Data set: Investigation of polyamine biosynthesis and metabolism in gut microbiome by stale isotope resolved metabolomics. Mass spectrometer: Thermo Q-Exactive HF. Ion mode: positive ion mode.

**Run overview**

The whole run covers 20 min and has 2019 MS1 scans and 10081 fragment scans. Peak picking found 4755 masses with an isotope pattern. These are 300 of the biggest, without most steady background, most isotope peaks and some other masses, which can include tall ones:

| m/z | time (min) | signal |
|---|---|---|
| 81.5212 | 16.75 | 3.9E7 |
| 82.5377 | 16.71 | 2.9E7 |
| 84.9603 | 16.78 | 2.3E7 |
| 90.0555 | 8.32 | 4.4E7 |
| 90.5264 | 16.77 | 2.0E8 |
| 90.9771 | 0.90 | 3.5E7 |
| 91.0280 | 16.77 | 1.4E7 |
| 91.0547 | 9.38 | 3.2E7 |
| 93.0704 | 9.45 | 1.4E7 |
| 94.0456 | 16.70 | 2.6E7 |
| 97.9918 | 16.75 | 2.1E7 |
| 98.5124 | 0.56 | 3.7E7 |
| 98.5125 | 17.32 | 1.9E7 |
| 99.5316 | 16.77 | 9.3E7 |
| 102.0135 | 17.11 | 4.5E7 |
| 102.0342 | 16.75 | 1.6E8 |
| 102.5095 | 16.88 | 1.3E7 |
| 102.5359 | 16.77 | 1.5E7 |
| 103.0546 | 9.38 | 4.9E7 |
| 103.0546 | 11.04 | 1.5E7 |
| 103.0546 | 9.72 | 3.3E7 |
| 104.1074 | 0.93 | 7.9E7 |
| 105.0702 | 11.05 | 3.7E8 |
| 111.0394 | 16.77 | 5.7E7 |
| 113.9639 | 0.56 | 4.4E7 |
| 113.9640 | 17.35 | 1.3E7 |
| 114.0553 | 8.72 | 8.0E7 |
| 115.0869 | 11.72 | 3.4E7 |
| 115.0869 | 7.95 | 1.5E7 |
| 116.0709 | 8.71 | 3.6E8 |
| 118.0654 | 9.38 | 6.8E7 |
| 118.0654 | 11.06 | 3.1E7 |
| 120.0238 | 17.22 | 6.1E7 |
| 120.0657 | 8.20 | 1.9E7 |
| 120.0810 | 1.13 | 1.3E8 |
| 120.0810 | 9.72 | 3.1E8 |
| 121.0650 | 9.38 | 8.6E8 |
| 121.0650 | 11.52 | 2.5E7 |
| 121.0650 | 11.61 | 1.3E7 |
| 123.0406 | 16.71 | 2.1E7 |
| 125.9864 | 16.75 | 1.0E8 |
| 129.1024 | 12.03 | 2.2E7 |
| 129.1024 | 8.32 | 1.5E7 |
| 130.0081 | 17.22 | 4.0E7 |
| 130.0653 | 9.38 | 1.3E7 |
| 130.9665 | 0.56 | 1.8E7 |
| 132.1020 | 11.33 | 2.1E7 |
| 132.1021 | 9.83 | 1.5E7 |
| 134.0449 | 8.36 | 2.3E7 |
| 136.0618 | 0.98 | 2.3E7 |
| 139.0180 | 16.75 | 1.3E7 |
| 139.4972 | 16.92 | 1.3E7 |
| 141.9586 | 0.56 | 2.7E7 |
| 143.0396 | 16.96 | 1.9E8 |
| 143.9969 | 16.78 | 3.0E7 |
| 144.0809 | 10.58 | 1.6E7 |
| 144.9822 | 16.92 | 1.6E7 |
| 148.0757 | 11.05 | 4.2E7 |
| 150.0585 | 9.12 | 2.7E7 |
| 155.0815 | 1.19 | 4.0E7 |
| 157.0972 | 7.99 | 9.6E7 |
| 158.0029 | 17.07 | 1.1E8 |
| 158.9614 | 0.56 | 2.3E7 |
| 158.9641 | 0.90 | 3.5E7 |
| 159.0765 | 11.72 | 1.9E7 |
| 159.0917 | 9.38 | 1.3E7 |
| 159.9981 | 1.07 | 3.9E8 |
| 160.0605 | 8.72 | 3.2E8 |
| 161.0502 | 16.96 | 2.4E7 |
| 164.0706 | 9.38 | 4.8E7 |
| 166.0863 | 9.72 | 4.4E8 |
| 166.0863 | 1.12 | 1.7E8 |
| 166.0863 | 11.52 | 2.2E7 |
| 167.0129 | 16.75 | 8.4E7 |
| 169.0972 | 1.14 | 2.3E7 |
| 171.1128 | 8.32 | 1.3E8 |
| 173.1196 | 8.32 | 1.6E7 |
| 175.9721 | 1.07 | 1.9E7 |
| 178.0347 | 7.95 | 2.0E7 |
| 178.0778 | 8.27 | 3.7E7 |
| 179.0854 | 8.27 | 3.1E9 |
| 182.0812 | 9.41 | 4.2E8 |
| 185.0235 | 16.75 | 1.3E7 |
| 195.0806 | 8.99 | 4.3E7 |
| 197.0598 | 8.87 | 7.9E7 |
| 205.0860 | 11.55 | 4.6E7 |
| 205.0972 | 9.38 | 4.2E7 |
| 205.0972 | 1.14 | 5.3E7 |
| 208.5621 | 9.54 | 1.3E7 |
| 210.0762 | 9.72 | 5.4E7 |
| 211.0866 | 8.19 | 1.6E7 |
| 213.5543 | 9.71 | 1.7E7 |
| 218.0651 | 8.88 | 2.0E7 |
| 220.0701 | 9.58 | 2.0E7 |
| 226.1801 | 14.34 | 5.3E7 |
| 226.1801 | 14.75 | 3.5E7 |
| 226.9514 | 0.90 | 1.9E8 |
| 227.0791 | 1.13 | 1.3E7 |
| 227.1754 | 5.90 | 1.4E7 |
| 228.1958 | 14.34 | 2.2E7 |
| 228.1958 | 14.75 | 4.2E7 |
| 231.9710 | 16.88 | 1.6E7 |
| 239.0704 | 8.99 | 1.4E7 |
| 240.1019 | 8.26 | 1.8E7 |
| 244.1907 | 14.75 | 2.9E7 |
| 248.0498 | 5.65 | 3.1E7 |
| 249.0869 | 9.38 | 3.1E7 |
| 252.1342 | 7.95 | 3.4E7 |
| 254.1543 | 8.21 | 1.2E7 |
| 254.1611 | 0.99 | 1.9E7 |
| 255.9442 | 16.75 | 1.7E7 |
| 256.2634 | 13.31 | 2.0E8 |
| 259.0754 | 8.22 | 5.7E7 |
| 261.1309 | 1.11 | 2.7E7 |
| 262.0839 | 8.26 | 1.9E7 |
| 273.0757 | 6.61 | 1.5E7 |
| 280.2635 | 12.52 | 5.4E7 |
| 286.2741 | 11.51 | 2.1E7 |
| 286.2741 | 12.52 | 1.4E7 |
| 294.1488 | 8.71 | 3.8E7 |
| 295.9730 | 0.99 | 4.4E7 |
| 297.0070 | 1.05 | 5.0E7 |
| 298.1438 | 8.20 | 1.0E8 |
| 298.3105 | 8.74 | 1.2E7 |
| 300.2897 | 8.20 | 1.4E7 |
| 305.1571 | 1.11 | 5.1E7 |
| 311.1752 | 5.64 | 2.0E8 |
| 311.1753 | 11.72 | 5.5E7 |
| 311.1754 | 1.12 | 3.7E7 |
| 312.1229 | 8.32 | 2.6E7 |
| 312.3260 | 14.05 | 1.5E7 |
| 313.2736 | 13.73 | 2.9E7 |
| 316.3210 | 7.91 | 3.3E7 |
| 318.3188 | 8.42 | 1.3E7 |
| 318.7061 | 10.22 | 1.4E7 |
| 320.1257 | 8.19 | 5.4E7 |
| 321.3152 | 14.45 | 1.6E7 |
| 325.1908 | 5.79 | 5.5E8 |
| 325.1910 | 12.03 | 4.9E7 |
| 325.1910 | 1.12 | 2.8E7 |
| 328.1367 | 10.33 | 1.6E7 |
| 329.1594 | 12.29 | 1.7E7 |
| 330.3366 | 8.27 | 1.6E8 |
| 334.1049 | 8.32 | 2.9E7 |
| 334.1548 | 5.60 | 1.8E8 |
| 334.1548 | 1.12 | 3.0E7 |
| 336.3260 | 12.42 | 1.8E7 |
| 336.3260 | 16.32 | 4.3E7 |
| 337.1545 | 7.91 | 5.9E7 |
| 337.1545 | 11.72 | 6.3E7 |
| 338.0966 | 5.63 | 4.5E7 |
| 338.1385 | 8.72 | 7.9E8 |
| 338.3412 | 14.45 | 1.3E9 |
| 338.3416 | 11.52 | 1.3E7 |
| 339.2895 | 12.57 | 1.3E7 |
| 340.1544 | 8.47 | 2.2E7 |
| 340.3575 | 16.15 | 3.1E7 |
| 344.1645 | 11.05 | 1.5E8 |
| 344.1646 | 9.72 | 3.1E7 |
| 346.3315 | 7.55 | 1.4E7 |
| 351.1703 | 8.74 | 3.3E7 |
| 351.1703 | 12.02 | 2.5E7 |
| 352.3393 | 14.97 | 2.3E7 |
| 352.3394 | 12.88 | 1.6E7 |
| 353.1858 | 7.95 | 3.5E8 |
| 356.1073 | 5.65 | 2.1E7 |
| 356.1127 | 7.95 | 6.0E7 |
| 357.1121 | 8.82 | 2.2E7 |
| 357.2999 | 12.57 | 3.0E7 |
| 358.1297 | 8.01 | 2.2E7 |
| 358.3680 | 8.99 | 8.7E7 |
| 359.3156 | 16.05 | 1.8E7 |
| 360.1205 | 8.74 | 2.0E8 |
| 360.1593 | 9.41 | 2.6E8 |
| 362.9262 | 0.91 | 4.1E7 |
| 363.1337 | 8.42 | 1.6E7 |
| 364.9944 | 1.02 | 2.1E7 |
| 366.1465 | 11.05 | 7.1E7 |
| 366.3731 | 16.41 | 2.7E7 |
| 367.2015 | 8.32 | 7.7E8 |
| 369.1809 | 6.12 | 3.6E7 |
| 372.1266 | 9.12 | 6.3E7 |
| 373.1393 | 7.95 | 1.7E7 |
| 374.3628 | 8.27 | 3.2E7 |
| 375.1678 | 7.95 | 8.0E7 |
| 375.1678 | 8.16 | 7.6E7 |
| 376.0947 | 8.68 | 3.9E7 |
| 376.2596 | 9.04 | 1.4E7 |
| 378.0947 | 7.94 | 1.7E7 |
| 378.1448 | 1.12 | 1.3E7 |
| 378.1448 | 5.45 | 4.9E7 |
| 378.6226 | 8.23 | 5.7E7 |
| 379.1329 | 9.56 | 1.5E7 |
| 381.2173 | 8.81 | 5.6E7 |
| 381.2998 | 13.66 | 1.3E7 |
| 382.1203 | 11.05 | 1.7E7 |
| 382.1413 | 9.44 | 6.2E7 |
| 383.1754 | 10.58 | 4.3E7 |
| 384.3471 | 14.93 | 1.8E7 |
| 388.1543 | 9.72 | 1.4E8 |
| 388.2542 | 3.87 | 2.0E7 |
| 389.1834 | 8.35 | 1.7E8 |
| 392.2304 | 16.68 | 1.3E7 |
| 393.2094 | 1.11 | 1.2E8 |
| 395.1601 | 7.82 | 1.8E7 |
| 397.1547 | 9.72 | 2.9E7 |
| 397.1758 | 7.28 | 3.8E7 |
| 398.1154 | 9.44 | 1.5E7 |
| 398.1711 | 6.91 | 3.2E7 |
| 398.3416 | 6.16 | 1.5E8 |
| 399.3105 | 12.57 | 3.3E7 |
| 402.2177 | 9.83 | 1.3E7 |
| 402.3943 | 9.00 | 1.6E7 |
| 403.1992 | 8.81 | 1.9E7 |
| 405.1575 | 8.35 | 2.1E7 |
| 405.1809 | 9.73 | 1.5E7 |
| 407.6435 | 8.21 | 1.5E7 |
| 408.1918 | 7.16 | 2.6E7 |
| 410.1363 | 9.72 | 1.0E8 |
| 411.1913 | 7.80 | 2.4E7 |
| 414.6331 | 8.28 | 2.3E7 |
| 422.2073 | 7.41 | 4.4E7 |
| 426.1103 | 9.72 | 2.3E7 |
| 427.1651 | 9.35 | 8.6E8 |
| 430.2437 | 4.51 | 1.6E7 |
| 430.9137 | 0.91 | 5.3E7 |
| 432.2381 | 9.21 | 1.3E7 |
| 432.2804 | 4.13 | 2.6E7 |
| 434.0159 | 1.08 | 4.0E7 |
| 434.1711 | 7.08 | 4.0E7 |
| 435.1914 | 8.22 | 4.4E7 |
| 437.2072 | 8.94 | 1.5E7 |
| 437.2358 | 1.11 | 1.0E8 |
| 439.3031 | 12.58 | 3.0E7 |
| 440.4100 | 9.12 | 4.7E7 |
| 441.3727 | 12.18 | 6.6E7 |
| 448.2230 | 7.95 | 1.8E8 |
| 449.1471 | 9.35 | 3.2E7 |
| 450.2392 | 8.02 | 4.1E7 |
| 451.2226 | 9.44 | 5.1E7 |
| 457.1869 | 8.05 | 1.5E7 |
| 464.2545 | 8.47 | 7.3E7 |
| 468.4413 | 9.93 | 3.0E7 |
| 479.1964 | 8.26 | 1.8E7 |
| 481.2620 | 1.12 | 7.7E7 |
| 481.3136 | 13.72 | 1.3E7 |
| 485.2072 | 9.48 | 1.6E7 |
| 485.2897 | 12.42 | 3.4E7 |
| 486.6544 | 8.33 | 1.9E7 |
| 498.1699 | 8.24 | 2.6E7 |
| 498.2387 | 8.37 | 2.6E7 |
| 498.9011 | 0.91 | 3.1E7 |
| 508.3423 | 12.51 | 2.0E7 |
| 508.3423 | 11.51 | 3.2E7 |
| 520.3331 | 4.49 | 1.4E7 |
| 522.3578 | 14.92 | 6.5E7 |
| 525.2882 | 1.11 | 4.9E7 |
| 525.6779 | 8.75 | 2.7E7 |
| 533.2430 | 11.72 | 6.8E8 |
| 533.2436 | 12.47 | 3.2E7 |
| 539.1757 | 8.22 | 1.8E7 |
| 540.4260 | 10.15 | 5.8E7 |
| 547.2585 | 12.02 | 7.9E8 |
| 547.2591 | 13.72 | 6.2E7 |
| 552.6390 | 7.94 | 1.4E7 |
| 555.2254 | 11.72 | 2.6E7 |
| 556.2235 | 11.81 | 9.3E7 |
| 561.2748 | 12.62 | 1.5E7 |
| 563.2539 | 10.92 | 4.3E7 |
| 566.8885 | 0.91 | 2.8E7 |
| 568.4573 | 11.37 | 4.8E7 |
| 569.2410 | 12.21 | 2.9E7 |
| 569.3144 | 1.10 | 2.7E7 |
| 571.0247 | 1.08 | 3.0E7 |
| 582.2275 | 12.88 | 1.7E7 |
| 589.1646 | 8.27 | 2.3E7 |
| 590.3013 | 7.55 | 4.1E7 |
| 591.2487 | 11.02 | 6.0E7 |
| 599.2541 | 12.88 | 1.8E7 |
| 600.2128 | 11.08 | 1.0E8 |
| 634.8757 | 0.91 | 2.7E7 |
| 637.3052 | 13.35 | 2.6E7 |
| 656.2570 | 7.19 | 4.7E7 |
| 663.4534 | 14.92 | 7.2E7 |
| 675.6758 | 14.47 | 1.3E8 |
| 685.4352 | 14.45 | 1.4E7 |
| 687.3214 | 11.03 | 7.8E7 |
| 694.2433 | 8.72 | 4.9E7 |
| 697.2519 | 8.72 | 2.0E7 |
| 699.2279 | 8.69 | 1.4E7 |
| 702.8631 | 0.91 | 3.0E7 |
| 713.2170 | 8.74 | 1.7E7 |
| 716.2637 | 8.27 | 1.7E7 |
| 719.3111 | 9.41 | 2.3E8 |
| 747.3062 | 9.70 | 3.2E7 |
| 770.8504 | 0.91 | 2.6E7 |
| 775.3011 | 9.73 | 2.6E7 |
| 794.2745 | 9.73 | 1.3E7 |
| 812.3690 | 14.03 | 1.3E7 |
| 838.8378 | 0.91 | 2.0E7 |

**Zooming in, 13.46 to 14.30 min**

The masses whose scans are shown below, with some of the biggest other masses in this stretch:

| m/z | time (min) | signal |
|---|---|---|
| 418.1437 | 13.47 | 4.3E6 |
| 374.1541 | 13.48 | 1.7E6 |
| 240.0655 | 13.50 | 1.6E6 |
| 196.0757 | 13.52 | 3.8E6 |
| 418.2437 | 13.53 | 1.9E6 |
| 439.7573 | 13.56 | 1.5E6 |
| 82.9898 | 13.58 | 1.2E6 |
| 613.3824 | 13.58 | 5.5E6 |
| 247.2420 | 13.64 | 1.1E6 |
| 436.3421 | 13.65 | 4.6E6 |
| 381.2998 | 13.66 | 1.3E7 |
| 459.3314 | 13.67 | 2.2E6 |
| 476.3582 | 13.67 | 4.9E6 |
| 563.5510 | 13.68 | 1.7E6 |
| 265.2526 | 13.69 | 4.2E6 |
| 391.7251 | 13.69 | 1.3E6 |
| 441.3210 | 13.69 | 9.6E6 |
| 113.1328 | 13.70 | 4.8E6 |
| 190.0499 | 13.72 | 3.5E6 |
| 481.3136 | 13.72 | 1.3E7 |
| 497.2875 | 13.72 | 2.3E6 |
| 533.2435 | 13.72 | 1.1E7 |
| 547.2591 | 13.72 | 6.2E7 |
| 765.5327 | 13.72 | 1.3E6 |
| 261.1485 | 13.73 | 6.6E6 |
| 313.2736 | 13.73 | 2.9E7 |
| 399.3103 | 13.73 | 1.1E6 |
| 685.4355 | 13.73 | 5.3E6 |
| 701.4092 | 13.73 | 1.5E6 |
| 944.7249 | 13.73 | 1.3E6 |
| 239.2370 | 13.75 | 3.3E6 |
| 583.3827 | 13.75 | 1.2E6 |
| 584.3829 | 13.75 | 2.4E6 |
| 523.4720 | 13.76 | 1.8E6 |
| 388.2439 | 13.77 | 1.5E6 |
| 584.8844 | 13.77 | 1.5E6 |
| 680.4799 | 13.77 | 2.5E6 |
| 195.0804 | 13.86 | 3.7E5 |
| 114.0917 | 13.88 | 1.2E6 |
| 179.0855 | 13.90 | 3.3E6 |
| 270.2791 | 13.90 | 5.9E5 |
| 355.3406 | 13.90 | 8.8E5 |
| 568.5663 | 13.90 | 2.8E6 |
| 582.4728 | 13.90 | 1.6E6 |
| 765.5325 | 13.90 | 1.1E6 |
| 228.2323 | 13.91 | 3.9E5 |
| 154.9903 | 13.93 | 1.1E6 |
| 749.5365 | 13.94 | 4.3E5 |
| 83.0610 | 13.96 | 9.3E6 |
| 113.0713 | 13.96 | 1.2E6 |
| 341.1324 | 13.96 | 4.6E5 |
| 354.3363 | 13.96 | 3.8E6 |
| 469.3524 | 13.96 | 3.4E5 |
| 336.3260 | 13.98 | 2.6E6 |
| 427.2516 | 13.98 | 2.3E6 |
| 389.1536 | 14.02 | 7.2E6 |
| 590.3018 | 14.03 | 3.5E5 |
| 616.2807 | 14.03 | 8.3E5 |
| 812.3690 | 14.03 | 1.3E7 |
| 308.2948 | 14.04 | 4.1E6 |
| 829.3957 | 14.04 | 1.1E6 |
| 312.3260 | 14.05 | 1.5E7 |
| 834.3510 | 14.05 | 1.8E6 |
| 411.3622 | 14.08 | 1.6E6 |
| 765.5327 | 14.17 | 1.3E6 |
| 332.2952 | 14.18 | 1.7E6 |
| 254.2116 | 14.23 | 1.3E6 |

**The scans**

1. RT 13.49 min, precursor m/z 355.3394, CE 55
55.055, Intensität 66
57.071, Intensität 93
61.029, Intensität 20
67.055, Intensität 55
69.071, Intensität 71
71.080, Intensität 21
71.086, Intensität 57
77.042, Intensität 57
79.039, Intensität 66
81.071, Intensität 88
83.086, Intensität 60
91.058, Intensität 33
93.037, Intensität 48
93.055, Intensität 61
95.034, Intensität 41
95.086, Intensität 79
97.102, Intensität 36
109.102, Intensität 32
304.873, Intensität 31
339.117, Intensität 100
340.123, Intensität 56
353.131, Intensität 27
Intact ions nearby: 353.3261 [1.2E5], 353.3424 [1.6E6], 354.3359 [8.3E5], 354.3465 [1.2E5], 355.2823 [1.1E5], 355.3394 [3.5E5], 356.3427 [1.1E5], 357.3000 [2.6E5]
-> Small ions: 109.102 C8H13+, 97.102 C7H13+, 95.086 C7H11+, 93.055 C3H9O3+, 83.086 C6H11+, 81.071 C6H9+, 79.039 C2H7O3+, 71.086 C5H11+, 69.071 C5H9+, 67.055 C5H7+, 61.029 C2H5O2+.

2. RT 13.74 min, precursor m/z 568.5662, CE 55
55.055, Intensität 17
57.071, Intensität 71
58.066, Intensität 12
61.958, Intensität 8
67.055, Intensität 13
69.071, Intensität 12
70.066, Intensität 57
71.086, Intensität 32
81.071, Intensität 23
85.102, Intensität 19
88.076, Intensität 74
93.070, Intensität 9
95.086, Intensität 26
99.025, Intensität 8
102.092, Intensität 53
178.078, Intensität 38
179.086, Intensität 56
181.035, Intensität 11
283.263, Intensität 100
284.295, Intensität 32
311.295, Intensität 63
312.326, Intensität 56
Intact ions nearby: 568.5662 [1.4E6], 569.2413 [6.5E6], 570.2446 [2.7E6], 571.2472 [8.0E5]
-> Ion formula C36H74NO3+; adduct and structure open. (p = 1.00).
Fragment ions: 311.295 C20H39O2+ | 284.295 C18H38NO+ | 283.263 C18H35O2+ | 95.086 C7H11+ | 93.070 C7H9+ | 85.102 C6H13+ | 81.071 C6H9+ | 71.086 C5H11+ | 69.071 C5H9+ | 67.055 C5H7+ | 57.071 C4H9+ | 55.055 C4H7+

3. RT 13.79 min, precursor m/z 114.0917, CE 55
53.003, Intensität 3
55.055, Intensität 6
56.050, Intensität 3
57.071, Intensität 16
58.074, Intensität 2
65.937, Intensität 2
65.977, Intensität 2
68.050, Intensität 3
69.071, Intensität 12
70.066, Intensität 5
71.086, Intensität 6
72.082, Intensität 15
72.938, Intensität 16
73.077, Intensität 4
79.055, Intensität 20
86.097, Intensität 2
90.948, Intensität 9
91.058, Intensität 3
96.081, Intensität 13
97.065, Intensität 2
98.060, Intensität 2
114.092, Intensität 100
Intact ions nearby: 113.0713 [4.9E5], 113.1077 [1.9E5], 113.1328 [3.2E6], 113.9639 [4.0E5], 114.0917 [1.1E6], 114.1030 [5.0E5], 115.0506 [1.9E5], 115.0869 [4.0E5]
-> C6H12NO+; most likely C6H11NO as [M+H]+. No structure assigned. (p = 0.71) The spectrum may be mixed.
Fragment ions: 114.092 C6H12NO+ (precursor) | 98.060 C5H8NO+ | 97.065 C6H9O+ | 96.081 C6H10N+ | 86.097 C5H12N+ | 79.055 C6H7+ | 72.082 C4H10N+ | 71.086 C5H11+ | 70.066 C4H8N+ | 69.071 C5H9+ | 68.050 C4H6N+ | 57.071 C4H9+ | 56.050 C3H6N+ | 55.055 C4H7+ | 53.003 C3HO+
Chance of each structure for C6H11NO [M+H]+: Caprolactam, OC1=NCCCCC1 (0.17) | 3-iminohexan-2-one, CCCC(=N)C(C)=O (0.06) | something else (0.77)

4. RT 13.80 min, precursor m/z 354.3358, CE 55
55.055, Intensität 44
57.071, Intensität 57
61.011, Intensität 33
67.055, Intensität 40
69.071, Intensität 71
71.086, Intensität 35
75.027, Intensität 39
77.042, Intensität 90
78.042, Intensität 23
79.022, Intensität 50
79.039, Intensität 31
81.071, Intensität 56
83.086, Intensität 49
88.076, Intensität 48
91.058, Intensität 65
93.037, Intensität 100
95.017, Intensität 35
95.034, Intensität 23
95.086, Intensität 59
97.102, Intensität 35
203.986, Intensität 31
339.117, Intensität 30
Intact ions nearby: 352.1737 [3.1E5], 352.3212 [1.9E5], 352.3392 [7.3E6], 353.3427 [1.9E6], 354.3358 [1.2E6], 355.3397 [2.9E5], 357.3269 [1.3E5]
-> Ion formula C22H44NO2+; adduct and structure open. A better scan would help confirm this. Much of the strong signal is not assigned to this ion.

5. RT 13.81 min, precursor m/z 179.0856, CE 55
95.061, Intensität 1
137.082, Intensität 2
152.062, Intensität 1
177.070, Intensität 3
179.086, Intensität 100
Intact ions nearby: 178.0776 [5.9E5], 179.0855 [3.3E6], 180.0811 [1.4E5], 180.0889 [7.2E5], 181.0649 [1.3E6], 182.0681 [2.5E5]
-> Ion formula C14H11+; adduct and structure open.

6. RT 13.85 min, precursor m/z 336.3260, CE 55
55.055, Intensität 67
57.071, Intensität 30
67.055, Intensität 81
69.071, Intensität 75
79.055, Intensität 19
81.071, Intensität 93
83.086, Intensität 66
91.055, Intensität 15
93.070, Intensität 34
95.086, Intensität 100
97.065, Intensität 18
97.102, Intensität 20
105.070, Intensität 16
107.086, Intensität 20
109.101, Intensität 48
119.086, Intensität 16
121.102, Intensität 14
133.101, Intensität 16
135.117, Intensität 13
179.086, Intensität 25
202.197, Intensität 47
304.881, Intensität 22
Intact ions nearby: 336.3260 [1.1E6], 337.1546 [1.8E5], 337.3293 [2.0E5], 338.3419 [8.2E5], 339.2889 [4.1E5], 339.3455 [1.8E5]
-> Tentatively the lipid FA 22:2 amide (C22H41NO, [M+H]+). (p = 0.88).
Fragment ions: 135.117 C10H15+ | 133.101 C10H13+ | 121.102 C9H13+ | 119.086 C9H11+ | 109.101 C8H13+ | 107.086 C8H11+ | 105.070 C8H9+ | 97.102 C7H13+ | 97.065 C6H9O+ | 95.086 C7H11+ | 93.070 C7H9+ | 91.055 C7H7+ | 83.086 C6H11+ | 81.071 C6H9+ | 79.055 C6H7+ | 69.071 C5H9+ | 67.055 C5H7+ | 57.071 C4H9+ | 55.055 C4H7+

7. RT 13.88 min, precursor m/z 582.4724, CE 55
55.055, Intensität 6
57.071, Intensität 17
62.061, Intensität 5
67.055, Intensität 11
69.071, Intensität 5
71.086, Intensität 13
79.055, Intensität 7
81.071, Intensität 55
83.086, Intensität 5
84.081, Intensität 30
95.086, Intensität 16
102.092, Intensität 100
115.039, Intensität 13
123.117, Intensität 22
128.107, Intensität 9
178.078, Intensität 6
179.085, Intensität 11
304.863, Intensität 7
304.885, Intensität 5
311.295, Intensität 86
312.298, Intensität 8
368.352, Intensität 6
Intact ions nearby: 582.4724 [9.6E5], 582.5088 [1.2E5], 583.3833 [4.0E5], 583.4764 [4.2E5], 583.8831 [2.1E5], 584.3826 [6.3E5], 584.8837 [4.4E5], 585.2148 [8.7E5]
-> Best ion formula, uncertain: C34H64NO6+. (p = 0.81).
Fragment ions: 179.085 C14H11+ | 128.107 C7H14NO+ | 123.117 C9H15+ | 115.039 C5H7O3+ | 102.092 C5H12NO+ | 95.086 C7H11+ | 84.081 C5H10N+ | 83.086 C6H11+ | 81.071 C6H9+ | 79.055 C6H7+ | 71.086 C5H11+ | 69.071 C5H9+ | 67.055 C5H7+ | 62.061 C2H8NO+ | 57.071 C4H9+ | 55.055 C4H7+

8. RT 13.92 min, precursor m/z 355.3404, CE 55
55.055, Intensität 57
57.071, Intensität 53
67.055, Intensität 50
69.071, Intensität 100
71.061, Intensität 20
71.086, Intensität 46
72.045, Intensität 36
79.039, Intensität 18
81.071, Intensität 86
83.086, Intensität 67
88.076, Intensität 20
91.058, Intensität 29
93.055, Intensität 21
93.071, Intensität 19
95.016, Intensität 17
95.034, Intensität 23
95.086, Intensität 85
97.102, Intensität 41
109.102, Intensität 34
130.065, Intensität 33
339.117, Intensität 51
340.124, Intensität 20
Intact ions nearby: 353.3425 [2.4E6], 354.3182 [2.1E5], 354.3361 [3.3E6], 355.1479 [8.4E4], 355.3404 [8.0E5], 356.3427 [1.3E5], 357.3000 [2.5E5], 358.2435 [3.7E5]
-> Best ion formula, uncertain: C22H44NO2+. What was isolated is the M+1 isotope of that ion. (p = 0.84)

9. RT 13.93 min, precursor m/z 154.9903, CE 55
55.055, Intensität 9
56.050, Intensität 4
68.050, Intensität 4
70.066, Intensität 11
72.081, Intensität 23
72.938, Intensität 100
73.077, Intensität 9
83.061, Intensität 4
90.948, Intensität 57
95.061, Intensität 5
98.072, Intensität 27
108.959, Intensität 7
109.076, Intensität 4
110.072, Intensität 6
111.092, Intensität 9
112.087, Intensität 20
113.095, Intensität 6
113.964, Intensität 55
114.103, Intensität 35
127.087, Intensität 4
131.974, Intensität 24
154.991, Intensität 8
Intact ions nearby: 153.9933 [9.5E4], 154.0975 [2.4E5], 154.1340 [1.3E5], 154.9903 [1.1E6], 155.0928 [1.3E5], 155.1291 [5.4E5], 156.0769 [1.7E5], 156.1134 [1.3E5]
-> Not annotated.

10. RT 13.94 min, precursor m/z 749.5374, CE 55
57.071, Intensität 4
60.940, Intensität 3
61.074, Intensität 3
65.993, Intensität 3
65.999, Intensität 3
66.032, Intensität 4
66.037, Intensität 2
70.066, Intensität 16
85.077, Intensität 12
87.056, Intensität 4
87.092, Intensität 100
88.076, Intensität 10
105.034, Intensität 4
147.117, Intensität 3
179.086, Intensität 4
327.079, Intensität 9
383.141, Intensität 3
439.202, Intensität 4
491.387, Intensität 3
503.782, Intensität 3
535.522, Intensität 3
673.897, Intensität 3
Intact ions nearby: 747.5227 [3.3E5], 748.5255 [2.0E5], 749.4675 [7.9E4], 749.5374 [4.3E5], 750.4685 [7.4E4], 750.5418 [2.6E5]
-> Small ions: 88.076 C4H10NO+, 87.092 C4H11N2+, 85.077 C4H9N2+.

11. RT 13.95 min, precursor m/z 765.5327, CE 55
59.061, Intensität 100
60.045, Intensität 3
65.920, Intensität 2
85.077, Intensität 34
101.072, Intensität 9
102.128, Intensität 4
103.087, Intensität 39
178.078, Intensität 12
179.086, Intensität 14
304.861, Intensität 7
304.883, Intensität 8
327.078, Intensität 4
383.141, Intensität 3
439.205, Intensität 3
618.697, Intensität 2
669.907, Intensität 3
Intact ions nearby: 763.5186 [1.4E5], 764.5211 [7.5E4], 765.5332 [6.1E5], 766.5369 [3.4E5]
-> Small ions: 103.087 C4H11N2O+, 101.072 C4H9N2O+, 85.077 C4H9N2+.

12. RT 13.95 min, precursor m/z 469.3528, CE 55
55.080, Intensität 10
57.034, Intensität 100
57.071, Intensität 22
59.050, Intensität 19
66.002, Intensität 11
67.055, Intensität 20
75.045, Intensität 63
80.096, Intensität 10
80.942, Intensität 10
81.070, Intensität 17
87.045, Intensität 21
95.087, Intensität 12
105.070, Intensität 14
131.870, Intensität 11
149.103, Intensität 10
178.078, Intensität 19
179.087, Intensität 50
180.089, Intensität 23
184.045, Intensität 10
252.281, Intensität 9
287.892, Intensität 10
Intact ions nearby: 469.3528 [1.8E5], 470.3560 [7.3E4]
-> Small ions: 105.070 C8H9+, 87.045 C4H7O2+, 81.070 C6H9+, 75.045 C3H7O2+, 67.055 C5H7+.

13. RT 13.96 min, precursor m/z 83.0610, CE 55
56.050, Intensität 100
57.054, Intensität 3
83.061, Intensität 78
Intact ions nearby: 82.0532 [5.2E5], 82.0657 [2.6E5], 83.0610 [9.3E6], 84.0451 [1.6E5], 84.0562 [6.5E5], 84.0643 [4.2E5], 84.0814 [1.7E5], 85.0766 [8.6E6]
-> C4H7N2+; most likely C4H6N2 as [M+H]+. No structure assigned. (p = 0.83).
Fragment ions: 83.061 C4H7N2+ (precursor) | 56.050 C3H6N+
Chance of each structure for C4H6N2 [M+H]+: Fomepizole, Cc1cn[nH]c1 (0.29) | 4-methylimidazole, Cc1cnc[nH]1 (0.08) | 1-Methylimidazole, Cn1ccnc1 (0.08) | 2-Methylimidazole, Cc1ncc[nH]1 (0.04) | something else (0.51)

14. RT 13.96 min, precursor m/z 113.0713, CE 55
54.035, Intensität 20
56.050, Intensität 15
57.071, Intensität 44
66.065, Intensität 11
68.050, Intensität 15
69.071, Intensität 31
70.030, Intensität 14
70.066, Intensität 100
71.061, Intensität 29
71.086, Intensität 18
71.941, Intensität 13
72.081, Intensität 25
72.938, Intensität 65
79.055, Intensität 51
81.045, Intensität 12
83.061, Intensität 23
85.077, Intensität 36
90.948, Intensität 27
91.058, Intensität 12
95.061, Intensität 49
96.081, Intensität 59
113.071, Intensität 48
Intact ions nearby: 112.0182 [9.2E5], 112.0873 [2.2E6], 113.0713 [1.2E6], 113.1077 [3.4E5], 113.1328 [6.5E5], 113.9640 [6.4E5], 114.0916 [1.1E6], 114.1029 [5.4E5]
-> Best ion formula, uncertain: C5H9N2O+. (p = 0.80) The spectrum may be mixed.
Fragment ions: 113.071 C5H9N2O+ (precursor) | 95.061 C5H7N2+ | 85.077 C4H9N2+ | 83.061 C4H7N2+ | 81.045 C4H5N2+ | 71.061 C3H7N2+ | 70.066 C4H8N+ | 70.030 C3H4NO+ | 68.050 C4H6N+ | 57.071 C4H9+ | 56.050 C3H6N+ | 54.035 C3H4N+

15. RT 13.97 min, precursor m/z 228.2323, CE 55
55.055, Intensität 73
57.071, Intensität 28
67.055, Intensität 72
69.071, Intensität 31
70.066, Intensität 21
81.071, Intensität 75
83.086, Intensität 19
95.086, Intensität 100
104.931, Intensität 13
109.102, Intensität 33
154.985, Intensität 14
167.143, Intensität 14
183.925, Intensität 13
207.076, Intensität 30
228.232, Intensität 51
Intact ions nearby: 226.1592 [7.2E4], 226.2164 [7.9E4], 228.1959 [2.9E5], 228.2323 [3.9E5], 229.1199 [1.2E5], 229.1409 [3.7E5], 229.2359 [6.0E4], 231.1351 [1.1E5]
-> C14H30NO+; most likely C14H29NO as [M+H]+. No structure assigned. (p = 0.80).
Fragment ions: 228.232 C14H30NO+ (precursor) | 109.102 C8H13+ | 95.086 C7H11+ | 83.086 C6H11+ | 81.071 C6H9+ | 70.066 C4H8N+ | 69.071 C5H9+ | 67.055 C5H7+ | 57.071 C4H9+ | 55.055 C4H7+

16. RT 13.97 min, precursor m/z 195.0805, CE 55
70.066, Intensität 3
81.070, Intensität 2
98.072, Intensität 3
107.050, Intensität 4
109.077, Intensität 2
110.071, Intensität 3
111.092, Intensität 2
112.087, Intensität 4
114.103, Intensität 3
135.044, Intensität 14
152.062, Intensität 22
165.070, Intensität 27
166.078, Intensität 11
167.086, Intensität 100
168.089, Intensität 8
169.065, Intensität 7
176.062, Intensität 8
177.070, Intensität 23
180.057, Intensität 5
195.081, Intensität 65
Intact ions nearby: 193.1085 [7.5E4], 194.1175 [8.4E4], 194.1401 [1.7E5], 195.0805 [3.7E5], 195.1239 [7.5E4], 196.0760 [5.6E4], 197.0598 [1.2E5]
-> Ion formula C14H11O+; adduct and structure open. (p = 1.00).
Fragment ions: 195.081 C14H11O+ (precursor) | 177.070 C14H9+ | 169.065 C12H9O+ | 167.086 C13H11+ | 166.078 C13H10+• | 165.070 C13H9+ | 152.062 C12H8+• | 107.050 C7H7O+

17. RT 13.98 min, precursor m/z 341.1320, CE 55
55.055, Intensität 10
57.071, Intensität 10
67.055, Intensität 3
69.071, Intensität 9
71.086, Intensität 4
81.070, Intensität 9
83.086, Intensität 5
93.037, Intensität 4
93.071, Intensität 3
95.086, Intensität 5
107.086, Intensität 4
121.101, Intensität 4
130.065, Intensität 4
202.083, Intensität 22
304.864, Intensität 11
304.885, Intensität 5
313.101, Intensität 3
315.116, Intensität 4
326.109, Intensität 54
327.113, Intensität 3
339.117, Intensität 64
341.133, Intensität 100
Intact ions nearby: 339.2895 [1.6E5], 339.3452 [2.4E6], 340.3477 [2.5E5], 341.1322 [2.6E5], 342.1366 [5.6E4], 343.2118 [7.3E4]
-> Small ions: 130.065 C9H8N+, 121.101 C9H13+, 107.086 C8H11+, 95.086 C7H11+, 93.071 C7H9+, 83.086 C6H11+, 81.070 C6H9+, 71.086 C5H11+, 69.071 C5H9+.

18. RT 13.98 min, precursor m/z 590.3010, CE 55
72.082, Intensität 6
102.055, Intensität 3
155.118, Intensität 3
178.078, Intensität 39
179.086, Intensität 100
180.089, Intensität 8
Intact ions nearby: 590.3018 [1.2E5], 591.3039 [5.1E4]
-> Best ion formula, uncertain: C37H40N3O4+. (p = 0.68).
Fragment ions: 179.086 C14H11+ | 178.078 C14H10+• | 72.082 C4H10N+
Chance of each structure for C37H39N3O4 [M+H]+: CN(CCCNC(=O)OCC1c2ccccc2-c2ccccc21)CCCNC(=O)OCC1c2ccccc2-c2ccccc21 (in silico) (0.09) | O=C(NCCCCNCCCNC(=O)OCC1c2ccccc2-c2ccccc21)OCC1c2ccccc2-c2ccccc21 (in silico) (0.05) | NCCCNCCCCN(C(=O)OCC1c2ccccc2-c2ccccc21)C(=O)OCC1c2ccccc2-c2ccccc21 (0.03) | something else (0.83)

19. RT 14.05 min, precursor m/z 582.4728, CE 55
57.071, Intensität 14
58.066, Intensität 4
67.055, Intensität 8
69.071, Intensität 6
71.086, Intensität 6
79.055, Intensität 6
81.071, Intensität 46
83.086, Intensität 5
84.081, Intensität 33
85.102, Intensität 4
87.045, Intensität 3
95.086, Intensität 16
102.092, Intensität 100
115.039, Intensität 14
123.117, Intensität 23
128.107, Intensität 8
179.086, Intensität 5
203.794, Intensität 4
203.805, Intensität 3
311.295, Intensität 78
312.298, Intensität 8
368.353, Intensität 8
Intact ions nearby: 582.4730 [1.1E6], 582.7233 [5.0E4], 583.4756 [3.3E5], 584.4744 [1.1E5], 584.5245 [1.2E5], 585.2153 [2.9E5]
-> Best ion formula, uncertain: C34H64NO6+. (p = 0.81).
Fragment ions: 368.353 C23H46NO2+ | 311.295 C20H39O2+ | 179.086 C14H11+ | 128.107 C7H14NO+ | 123.117 C9H15+ | 115.039 C5H7O3+ | 102.092 C5H12NO+ | 95.086 C7H11+ | 85.102 C6H13+ | 84.081 C5H10N+ | 83.086 C6H11+ | 81.071 C6H9+ | 79.055 C6H7+ | 71.086 C5H11+ | 69.071 C5H9+ | 67.055 C5H7+ | 57.071 C4H9+

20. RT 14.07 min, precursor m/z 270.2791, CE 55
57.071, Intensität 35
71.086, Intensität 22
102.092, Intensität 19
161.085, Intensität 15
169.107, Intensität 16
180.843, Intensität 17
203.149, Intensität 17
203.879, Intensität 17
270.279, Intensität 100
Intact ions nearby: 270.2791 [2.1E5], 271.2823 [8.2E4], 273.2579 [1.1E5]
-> Ion formula C17H36NO+; adduct and structure open.

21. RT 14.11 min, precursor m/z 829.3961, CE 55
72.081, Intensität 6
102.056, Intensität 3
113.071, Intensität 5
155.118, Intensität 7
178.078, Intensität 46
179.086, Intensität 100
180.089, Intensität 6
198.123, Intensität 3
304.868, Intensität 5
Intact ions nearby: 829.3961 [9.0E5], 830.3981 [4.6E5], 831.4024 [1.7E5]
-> Small ions: 155.118 C8H15N2O+, 72.081 C4H10N+.

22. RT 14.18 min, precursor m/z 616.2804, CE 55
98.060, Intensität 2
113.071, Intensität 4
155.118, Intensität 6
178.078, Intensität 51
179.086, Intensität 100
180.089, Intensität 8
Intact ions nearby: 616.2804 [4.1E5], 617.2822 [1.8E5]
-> Ranked ion formulas (unconfirmed): C30H42N5O7S+ 0.10. Small ions: 155.118 C8H15N2O+.

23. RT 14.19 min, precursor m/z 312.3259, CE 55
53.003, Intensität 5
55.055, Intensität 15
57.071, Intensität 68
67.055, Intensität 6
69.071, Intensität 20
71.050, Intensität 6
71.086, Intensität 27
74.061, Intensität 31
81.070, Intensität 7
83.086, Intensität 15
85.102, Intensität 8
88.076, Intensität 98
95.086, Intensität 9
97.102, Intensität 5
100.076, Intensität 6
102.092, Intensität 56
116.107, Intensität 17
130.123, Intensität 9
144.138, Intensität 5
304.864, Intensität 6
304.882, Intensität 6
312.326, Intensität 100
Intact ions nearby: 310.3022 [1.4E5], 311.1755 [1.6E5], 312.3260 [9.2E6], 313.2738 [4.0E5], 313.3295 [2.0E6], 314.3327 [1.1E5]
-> Tentatively Icosanamide, CCCCCCCCCCCCCCCCCCCC(N)=O or a related isomer (C20H41NO, [M+H]+). (p = 0.53). Class: Fatty Acyls.
Fragment ions: 312.326 C20H42NO+ (precursor) | 144.138 C8H18NO+ | 130.123 C7H16NO+ | 116.107 C6H14NO+ | 102.092 C5H12NO+ | 100.076 C5H10NO+ | 97.102 C7H13+ | 95.086 C7H11+ | 88.076 C4H10NO+ | 85.102 C6H13+ | 83.086 C6H11+ | 81.070 C6H9+ | 74.061 C3H8NO+ | 71.086 C5H11+ | 71.050 C4H7O+ | 69.071 C5H9+ | 67.055 C5H7+ | 57.071 C4H9+ | 55.055 C4H7+
Chance of each structure for C20H41NO [M+H]+: Icosanamide, CCCCCCCCCCCCCCCCCCCC(N)=O (0.35) | something else (0.65)

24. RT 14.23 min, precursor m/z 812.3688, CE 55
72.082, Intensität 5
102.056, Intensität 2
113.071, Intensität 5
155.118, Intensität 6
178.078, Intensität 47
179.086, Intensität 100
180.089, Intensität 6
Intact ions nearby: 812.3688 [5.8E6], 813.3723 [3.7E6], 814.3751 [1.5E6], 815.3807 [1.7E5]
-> Small ions: 155.118 C8H15N2O+, 72.082 C4H10N+.

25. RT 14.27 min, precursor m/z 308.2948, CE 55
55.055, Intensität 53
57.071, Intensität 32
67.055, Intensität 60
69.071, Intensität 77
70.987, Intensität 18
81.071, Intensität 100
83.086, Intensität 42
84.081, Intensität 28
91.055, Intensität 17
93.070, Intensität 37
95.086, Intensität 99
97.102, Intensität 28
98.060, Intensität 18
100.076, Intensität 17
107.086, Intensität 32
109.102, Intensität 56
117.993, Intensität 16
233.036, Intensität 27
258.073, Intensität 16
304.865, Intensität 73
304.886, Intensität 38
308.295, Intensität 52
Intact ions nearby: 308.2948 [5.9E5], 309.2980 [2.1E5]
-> Ion formula C20H38NO+; adduct and structure open. (p = 0.97).
Fragment ions: 308.295 C20H38NO+ (precursor) | 109.102 C8H13+ | 107.086 C8H11+ | 100.076 C5H10NO+ | 98.060 C5H8NO+ | 97.102 C7H13+ | 95.086 C7H11+ | 93.070 C7H9+ | 91.055 C7H7+ | 84.081 C5H10N+ | 83.086 C6H11+ | 81.071 C6H9+ | 69.071 C5H9+ | 67.055 C5H7+ | 57.071 C4H9+ | 55.055 C4H7+

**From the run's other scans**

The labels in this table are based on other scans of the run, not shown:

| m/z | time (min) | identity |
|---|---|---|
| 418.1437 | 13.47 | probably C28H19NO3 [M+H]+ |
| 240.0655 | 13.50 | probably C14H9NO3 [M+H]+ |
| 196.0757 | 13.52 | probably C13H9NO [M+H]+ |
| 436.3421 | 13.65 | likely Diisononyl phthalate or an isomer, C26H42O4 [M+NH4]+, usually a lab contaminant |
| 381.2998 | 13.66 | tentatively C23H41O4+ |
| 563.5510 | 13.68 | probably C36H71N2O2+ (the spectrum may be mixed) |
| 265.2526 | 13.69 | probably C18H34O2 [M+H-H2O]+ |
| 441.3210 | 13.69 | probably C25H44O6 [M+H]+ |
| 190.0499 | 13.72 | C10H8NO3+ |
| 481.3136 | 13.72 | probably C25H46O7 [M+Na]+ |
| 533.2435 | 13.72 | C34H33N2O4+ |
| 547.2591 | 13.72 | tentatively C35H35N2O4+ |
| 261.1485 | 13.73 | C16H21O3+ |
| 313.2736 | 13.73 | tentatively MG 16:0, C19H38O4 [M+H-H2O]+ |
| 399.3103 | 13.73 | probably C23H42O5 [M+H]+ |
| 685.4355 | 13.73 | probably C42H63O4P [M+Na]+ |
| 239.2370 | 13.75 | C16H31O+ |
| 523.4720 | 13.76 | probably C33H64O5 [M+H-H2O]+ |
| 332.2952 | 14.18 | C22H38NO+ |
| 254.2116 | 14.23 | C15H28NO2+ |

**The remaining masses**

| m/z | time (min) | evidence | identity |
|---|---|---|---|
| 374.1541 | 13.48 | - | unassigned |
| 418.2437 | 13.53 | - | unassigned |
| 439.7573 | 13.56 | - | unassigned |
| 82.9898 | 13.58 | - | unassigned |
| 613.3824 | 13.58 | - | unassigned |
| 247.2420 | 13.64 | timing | probably [M+H-2H2O]+ of the molecule that gives 265.2526 (C18H34O2) |
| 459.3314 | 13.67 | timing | probably [M+H]+ of the molecule that gives 481.3136 (C25H46O7) |
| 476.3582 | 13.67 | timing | probably [M+NH4]+ of the molecule that gives 481.3136 (C25H46O7) |
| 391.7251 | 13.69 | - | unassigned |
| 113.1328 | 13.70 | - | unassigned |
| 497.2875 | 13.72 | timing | probably [M+K]+ of the molecule that gives 481.3136 (C25H46O7) |
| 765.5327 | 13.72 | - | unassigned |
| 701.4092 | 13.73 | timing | probably [M+K]+ of the molecule that gives 685.4355 (C42H63O4P) |
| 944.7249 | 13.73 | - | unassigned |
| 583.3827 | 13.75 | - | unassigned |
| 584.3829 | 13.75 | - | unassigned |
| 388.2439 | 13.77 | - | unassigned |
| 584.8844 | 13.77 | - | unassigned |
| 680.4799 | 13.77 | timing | probably [M+NH4]+ of the molecule that gives 685.4355 (C42H63O4P) |
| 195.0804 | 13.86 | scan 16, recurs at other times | C14H11O+ (perhaps background, or a peak's tail) |
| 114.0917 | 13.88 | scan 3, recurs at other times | probably C6H11NO [M+H]+ (the spectrum may be mixed) (perhaps background, or a peak's tail) |
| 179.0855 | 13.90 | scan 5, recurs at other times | probably C14H11+ (perhaps background, or a peak's tail) |
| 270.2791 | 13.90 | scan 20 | probably C17H36NO+ |
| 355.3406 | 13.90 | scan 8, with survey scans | probably an isotope peak of 353.3427 |
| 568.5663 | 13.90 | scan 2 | C36H74NO3+ |
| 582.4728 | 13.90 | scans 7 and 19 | tentatively C34H64NO6+ |
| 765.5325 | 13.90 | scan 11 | unassigned |
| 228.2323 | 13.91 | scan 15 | probably C14H29NO [M+H]+ |
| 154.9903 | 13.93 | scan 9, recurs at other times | unassigned (perhaps background, or a peak's tail) |
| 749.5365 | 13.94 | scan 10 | unassigned |
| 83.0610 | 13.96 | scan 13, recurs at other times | probably C4H6N2 [M+H]+ (perhaps background, or a peak's tail) |
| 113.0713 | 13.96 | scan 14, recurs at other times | tentatively C5H9N2O+ (the spectrum may be mixed) (perhaps background, or a peak's tail) |
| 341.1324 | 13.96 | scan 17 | unassigned |
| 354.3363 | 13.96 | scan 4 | probably C22H44NO2+ (the spectrum may be mixed) |
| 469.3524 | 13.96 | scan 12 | unassigned |
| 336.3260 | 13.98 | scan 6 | tentatively FA 22:2 amide, C22H41NO [M+H]+, usually a lab contaminant |
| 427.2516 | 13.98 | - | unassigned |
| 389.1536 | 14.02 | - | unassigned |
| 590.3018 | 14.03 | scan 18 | tentatively C37H40N3O4+ |
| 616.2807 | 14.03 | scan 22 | unassigned |
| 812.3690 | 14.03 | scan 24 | unassigned |
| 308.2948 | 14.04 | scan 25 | C20H38NO+ |
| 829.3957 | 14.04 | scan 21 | unassigned |
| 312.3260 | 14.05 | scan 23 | tentatively Icosanamide or an isomer, C20H41NO [M+H]+ |
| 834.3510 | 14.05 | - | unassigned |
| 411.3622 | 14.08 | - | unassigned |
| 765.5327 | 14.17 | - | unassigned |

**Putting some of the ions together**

- At 13.69 min, 2 masses probably come from one molecule, C18H34O2: 265.2526 [M+H-H2O]+ and 247.2420 [M+H-2H2O]+.
- At 13.72 min, 4 masses probably come from one molecule, C25H46O7: 481.3136 [M+Na]+, 459.3314 [M+H]+, 476.3582 [M+NH4]+ and 497.2875 [M+K]+.
- At 13.73 min, 3 masses probably come from one molecule, C42H63O4P: 685.4355 [M+Na]+, 680.4799 [M+NH4]+ and 701.4092 [M+K]+.